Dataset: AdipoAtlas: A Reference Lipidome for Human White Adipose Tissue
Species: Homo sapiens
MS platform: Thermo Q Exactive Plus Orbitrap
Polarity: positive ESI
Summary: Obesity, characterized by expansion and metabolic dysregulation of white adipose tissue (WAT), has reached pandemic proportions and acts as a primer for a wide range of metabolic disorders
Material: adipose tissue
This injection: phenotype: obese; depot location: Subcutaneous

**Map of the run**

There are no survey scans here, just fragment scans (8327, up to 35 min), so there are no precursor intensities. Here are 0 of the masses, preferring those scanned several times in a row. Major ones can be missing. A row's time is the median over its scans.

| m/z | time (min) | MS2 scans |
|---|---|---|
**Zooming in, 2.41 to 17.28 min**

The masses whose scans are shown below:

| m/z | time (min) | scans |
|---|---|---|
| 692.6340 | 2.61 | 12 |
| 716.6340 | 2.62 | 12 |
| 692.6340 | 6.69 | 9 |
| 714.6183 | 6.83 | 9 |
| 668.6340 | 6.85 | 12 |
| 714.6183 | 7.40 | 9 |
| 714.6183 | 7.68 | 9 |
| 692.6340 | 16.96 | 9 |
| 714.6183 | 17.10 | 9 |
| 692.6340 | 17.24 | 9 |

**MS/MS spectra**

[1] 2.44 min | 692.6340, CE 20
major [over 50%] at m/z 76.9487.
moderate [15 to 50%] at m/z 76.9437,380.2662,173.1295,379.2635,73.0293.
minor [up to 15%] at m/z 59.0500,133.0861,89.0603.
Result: Best ion formula, uncertain: C47H82NO2+.

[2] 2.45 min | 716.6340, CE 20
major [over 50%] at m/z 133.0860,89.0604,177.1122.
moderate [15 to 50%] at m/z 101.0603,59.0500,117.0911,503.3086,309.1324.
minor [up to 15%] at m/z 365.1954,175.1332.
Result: Best ion formula, uncertain: C42H86NO7+. The call may need more than this one scan. (p = 0.53).
Fragment ions:
- 59.0500 = C3H7O+
- 101.0603 = C5H9O2+
- 117.0911 = C6H13O2+

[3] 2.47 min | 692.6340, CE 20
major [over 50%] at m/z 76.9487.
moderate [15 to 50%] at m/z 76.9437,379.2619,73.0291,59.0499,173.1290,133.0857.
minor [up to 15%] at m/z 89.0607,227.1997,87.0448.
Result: Best ion formula, uncertain: C47H82NO2+.

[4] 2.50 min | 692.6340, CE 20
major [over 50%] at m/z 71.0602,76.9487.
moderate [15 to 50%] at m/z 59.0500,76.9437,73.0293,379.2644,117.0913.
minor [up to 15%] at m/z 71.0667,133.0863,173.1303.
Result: Best ion formula, uncertain: C47H82NO2+.

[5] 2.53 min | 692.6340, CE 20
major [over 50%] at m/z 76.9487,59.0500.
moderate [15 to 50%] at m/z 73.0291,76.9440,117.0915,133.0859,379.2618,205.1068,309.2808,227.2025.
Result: Best ion formula, uncertain: C47H82NO2+. This scan alone may not settle the call.

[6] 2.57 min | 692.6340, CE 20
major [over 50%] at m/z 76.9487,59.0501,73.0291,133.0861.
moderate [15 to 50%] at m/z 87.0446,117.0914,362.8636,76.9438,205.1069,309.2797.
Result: Best ion formula, uncertain: C47H82NO2+.

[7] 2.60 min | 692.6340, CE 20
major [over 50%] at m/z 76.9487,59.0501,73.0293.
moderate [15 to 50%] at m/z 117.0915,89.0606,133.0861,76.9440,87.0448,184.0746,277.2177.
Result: Best ion formula, uncertain: C47H82NO2+. (p = 0.60).
Fragment ions:
- 59.0501 = C3H7O+
- 73.0293 = C3H5O2+
- 87.0448 = C4H7O2+
- 117.0915 = C6H13O2+
- 277.2177 = C18H29O2+

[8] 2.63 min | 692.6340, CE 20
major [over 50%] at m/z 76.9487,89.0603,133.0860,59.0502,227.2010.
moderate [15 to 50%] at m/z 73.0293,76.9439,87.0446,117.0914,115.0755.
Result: Best ion formula, uncertain: C47H82NO2+. (p = 0.60).
Chance of each structure for C47H78O2 [M+NH4]+:
- CCCCCC=CCC=CCC=CCC=CCCCC(=O)OC1CCC2(C)C(CCC3C2CCC2(C)C(C(C)CCCC(C)C)CCC32)C1 (13%)
- CCCCCC=CCC=CCC=CCCCCC(=O)OC1CCC2(C)C(=CCC3C2CCC2(C)C(C(C)CCC(CC)C(C)C)CCC32)C1 (5%)
- other (82%)
Fragment ions:
- 59.0502 = C3H7O+
- 73.0293 = C3H5O2+
- 87.0446 = C4H7O2+
- 115.0755 = C6H11O2+
- 117.0914 = C6H13O2+
- 227.2010 = C14H27O2+

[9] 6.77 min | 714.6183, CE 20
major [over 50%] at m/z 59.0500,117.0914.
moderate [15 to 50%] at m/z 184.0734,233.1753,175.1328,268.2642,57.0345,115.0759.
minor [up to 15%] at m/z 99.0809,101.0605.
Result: Best ion formula, uncertain: C47H81NNaO2+. Another ion of the same compound would help confirm this. (p = 0.63).
Fragment ions:
- 57.0345 = C3H5O+
- 59.0500 = C3H7O+
- 99.0809 = C6H11O+
- 101.0605 = C5H9O2+
- 115.0759 = C6H11O2+
- 117.0914 = C6H13O2+
- 268.2642 = C17H34NO+

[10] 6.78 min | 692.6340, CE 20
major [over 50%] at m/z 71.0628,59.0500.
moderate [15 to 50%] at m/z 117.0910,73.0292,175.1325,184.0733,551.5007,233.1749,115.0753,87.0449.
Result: Best ion formula, uncertain: C47H82NO2+. This scan alone may not settle the call. (p = 0.69).
Fragment ions:
- 59.0500 = C3H7O+
- 73.0292 = C3H5O2+
- 87.0449 = C4H7O2+
- 115.0753 = C6H11O2+
- 117.0910 = C6H13O2+

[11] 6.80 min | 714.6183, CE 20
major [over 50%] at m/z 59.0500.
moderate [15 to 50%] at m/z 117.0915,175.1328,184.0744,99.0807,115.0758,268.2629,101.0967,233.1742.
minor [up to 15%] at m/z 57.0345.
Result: Best ion formula, uncertain: C47H81NNaO2+. Another ion of the same compound would help confirm this. (p = 0.56).
Fragment ions:
- 57.0345 = C3H5O+
- 59.0500 = C3H7O+
- 99.0807 = C6H11O+
- 101.0967 = C6H13O+
- 115.0758 = C6H11O2+
- 117.0915 = C6H13O2+
- 268.2629 = C17H34NO+

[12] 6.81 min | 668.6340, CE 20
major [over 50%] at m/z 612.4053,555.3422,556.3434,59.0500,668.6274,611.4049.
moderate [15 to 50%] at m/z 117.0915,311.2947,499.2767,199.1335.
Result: Best ion formula, uncertain: C45H82NO2+. Much of the strong signal is not assigned to this ion.

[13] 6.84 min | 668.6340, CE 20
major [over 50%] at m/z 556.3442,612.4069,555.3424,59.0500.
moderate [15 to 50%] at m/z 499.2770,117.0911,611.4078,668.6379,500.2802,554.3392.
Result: Best ion formula, uncertain: C45H82NO2+. Much of the strong signal is not assigned to this ion.

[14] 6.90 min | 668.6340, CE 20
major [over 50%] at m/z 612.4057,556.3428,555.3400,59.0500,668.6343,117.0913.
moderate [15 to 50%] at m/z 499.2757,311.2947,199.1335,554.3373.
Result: Best ion formula, uncertain: C45H82NO2+. Much of the strong signal is not assigned to this ion.

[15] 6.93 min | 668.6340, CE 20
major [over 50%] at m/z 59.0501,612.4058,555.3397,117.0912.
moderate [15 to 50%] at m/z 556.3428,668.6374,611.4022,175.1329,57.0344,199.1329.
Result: Best ion formula, uncertain: C45H82NO2+. Much of the strong signal is not assigned to this ion.

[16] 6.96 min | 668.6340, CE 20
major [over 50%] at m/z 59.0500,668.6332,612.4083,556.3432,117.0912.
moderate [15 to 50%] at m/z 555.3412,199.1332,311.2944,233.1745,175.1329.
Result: Best ion formula, uncertain: C45H82NO2+. Much of the strong signal is not assigned to this ion.

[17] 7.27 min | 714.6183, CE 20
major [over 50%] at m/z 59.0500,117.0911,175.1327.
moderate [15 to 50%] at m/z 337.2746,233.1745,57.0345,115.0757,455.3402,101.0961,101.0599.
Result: Best ion formula, uncertain: C47H81NNaO2+. Another ion of the same compound would help confirm this. (p = 0.59).
Fragment ions:
- 57.0345 = C3H5O+
- 59.0500 = C3H7O+
- 101.0599 = C5H9O2+
- 101.0961 = C6H13O+
- 115.0757 = C6H11O2+
- 117.0911 = C6H13O2+

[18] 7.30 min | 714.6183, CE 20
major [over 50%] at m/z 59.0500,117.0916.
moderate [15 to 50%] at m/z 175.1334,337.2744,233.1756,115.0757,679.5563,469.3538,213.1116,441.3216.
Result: Best ion formula, uncertain: C47H81NNaO2+. Another ion of the same compound would help confirm this. (p = 0.58).
Fragment ions:
- 59.0500 = C3H7O+
- 115.0757 = C6H11O2+
- 117.0916 = C6H13O2+

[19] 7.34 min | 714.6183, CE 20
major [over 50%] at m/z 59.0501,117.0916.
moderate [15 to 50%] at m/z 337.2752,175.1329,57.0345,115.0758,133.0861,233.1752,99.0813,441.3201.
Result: Best ion formula, uncertain: C47H81NNaO2+. Another ion of the same compound would help confirm this. (p = 0.63).
Fragment ions:
- 57.0345 = C3H5O+
- 59.0501 = C3H7O+
- 99.0813 = C6H11O+
- 115.0758 = C6H11O2+
- 117.0916 = C6H13O2+

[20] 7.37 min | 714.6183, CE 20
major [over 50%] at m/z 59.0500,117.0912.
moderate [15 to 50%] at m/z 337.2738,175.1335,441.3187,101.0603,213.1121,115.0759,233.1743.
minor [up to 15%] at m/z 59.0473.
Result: Best ion formula, uncertain: C47H81NNaO2+. Another ion of the same compound would help confirm this. (p = 0.64).
Fragment ions:
- 59.0500 = C3H7O+
- 101.0603 = C5H9O2+
- 115.0759 = C6H11O2+
- 117.0912 = C6H13O2+

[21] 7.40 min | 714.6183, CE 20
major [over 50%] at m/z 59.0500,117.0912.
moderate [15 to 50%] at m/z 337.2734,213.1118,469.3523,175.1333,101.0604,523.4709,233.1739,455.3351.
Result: Best ion formula, uncertain: C47H81NNaO2+. Another ion of the same compound would help confirm this. (p = 0.60).
Fragment ions:
- 59.0500 = C3H7O+
- 101.0604 = C5H9O2+
- 117.0912 = C6H13O2+

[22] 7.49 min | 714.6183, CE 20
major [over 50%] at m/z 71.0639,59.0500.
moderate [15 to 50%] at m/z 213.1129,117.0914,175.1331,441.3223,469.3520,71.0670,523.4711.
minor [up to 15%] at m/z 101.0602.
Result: Best ion formula, uncertain: C47H81NNaO2+. Another ion of the same compound would help confirm this. (p = 0.52).
Fragment ions:
- 59.0500 = C3H7O+
- 101.0602 = C5H9O2+
- 117.0914 = C6H13O2+

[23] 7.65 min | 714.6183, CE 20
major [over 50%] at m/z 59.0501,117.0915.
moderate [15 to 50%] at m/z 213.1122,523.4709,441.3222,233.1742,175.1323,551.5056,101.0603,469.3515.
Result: Best ion formula, uncertain: C47H81NNaO2+. Another ion of the same compound would help confirm this. (p = 0.65).
Fragment ions:
- 59.0501 = C3H7O+
- 101.0603 = C5H9O2+
- 117.0915 = C6H13O2+

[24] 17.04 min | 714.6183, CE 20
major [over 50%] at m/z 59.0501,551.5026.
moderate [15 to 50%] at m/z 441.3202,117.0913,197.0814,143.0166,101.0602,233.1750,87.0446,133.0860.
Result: Best ion formula, uncertain: C47H81NNaO2+. Another ion of the same compound would help confirm this. (p = 0.61).
Fragment ions:
- 59.0501 = C3H7O+
- 87.0446 = C4H7O2+
- 101.0602 = C5H9O2+
- 117.0913 = C6H13O2+

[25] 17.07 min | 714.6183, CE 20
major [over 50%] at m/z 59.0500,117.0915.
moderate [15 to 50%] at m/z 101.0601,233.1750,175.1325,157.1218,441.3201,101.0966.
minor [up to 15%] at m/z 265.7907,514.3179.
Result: Best ion formula, uncertain: C47H81NNaO2+. Another ion of the same compound would help confirm this. (p = 0.60).
Fragment ions:
- 59.0500 = C3H7O+
- 101.0601 = C5H9O2+
- 101.0966 = C6H13O+
- 117.0915 = C6H13O2+

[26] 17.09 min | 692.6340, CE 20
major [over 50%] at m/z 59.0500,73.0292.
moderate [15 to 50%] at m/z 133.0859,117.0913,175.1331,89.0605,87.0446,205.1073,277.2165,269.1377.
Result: Best ion formula, uncertain: C47H82NO2+. (p = 0.56).
Chance of each structure for C47H78O2 [M+NH4]+:
- CCCCCC=CCC=CCC=CCCCCC(=O)OC1CCC2(C)C(=CCC3C2CCC2(C)C(C(C)CCC(CC)C(C)C)CCC32)C1 (6%)
- CCCCCC=CCC=CCC=CCC=CCCCC(=O)OC1CCC2(C)C(CCC3C2CCC2(C)C(C(C)CCCC(C)C)CCC32)C1 (5%)
- other (89%)
Fragment ions:
- 59.0500 = C3H7O+
- 73.0292 = C3H5O2+
- 87.0446 = C4H7O2+
- 117.0913 = C6H13O2+
- 277.2165 = C18H29O2+

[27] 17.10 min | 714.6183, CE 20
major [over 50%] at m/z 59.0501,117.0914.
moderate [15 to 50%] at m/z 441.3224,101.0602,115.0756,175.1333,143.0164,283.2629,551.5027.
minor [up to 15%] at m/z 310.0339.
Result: Best ion formula, uncertain: C47H81NNaO2+. Another ion of the same compound would help confirm this. (p = 0.64).
Fragment ions:
- 59.0501 = C3H7O+
- 101.0602 = C5H9O2+
- 115.0756 = C6H11O2+
- 117.0914 = C6H13O2+
- 283.2629 = C18H35O2+

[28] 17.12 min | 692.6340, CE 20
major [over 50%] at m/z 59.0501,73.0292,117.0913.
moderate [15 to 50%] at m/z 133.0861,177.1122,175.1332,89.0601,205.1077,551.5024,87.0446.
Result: Best ion formula, uncertain: C47H82NO2+. (p = 0.56).
Fragment ions:
- 59.0501 = C3H7O+
- 73.0292 = C3H5O2+
- 87.0446 = C4H7O2+
- 117.0913 = C6H13O2+

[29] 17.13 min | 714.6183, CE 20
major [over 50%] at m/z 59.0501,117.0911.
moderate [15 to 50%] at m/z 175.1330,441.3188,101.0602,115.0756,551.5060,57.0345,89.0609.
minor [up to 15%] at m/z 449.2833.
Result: Best ion formula, uncertain: C47H81NNaO2+. Another ion of the same compound would help confirm this. (p = 0.62).
Fragment ions:
- 57.0345 = C3H5O+
- 59.0501 = C3H7O+
- 101.0602 = C5H9O2+
- 115.0756 = C6H11O2+
- 117.0911 = C6H13O2+

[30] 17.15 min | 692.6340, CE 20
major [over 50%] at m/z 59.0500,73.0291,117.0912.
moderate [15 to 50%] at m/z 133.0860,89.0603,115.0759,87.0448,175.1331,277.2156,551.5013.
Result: Best ion formula, uncertain: C47H82NO2+. (p = 0.56).
Chance of each structure for C47H78O2 [M+NH4]+:
- CCCCCC=CCC=CCC=CCCCCC(=O)OC1CCC2(C)C(=CCC3C2CCC2(C)C(C(C)CCC(CC)C(C)C)CCC32)C1 (6%)
- CCCCCC=CCC=CCC=CCC=CCCCC(=O)OC1CCC2(C)C(CCC3C2CCC2(C)C(C(C)CCCC(C)C)CCC32)C1 (5%)
- other (89%)
Fragment ions:
- 59.0500 = C3H7O+
- 73.0291 = C3H5O2+
- 87.0448 = C4H7O2+
- 115.0759 = C6H11O2+
- 117.0912 = C6H13O2+
- 277.2156 = C18H29O2+

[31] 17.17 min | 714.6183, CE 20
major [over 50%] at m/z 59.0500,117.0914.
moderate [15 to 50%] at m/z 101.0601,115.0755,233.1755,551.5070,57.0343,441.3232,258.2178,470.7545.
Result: Best ion formula, uncertain: C47H81NNaO2+. Another ion of the same compound would help confirm this. (p = 0.54).
Fragment ions:
- 57.0343 = C3H5O+
- 59.0500 = C3H7O+
- 101.0601 = C5H9O2+
- 115.0755 = C6H11O2+
- 117.0914 = C6H13O2+
- 258.2178 = C16H29NNa+

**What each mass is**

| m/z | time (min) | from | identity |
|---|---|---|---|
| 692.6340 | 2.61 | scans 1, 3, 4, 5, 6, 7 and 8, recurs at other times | tentatively C47H82NO2+ (perhaps background, or a peak's tail) |
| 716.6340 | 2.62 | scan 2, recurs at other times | tentatively C42H86NO7+ (perhaps background, or a peak's tail) |
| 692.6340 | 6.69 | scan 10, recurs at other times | tentatively C47H82NO2+ (perhaps background, or a peak's tail) |
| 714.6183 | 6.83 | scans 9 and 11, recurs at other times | tentatively C47H81NNaO2+ (perhaps background, or a peak's tail) |
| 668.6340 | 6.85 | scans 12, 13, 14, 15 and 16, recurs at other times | tentatively C45H82NO2+ (the spectrum may be mixed) (perhaps background, or a peak's tail) |
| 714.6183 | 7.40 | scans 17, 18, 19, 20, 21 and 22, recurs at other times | tentatively C47H81NNaO2+ (perhaps background, or a peak's tail) |
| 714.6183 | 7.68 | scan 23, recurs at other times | tentatively C47H81NNaO2+ (perhaps background, or a peak's tail) |
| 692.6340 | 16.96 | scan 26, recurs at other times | tentatively C47H82NO2+ (perhaps background, or a peak's tail) |
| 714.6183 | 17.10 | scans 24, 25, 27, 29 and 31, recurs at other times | tentatively C47H81NNaO2+ (perhaps background, or a peak's tail) |
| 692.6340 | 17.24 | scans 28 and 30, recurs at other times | tentatively C47H82NO2+ (perhaps background, or a peak's tail) |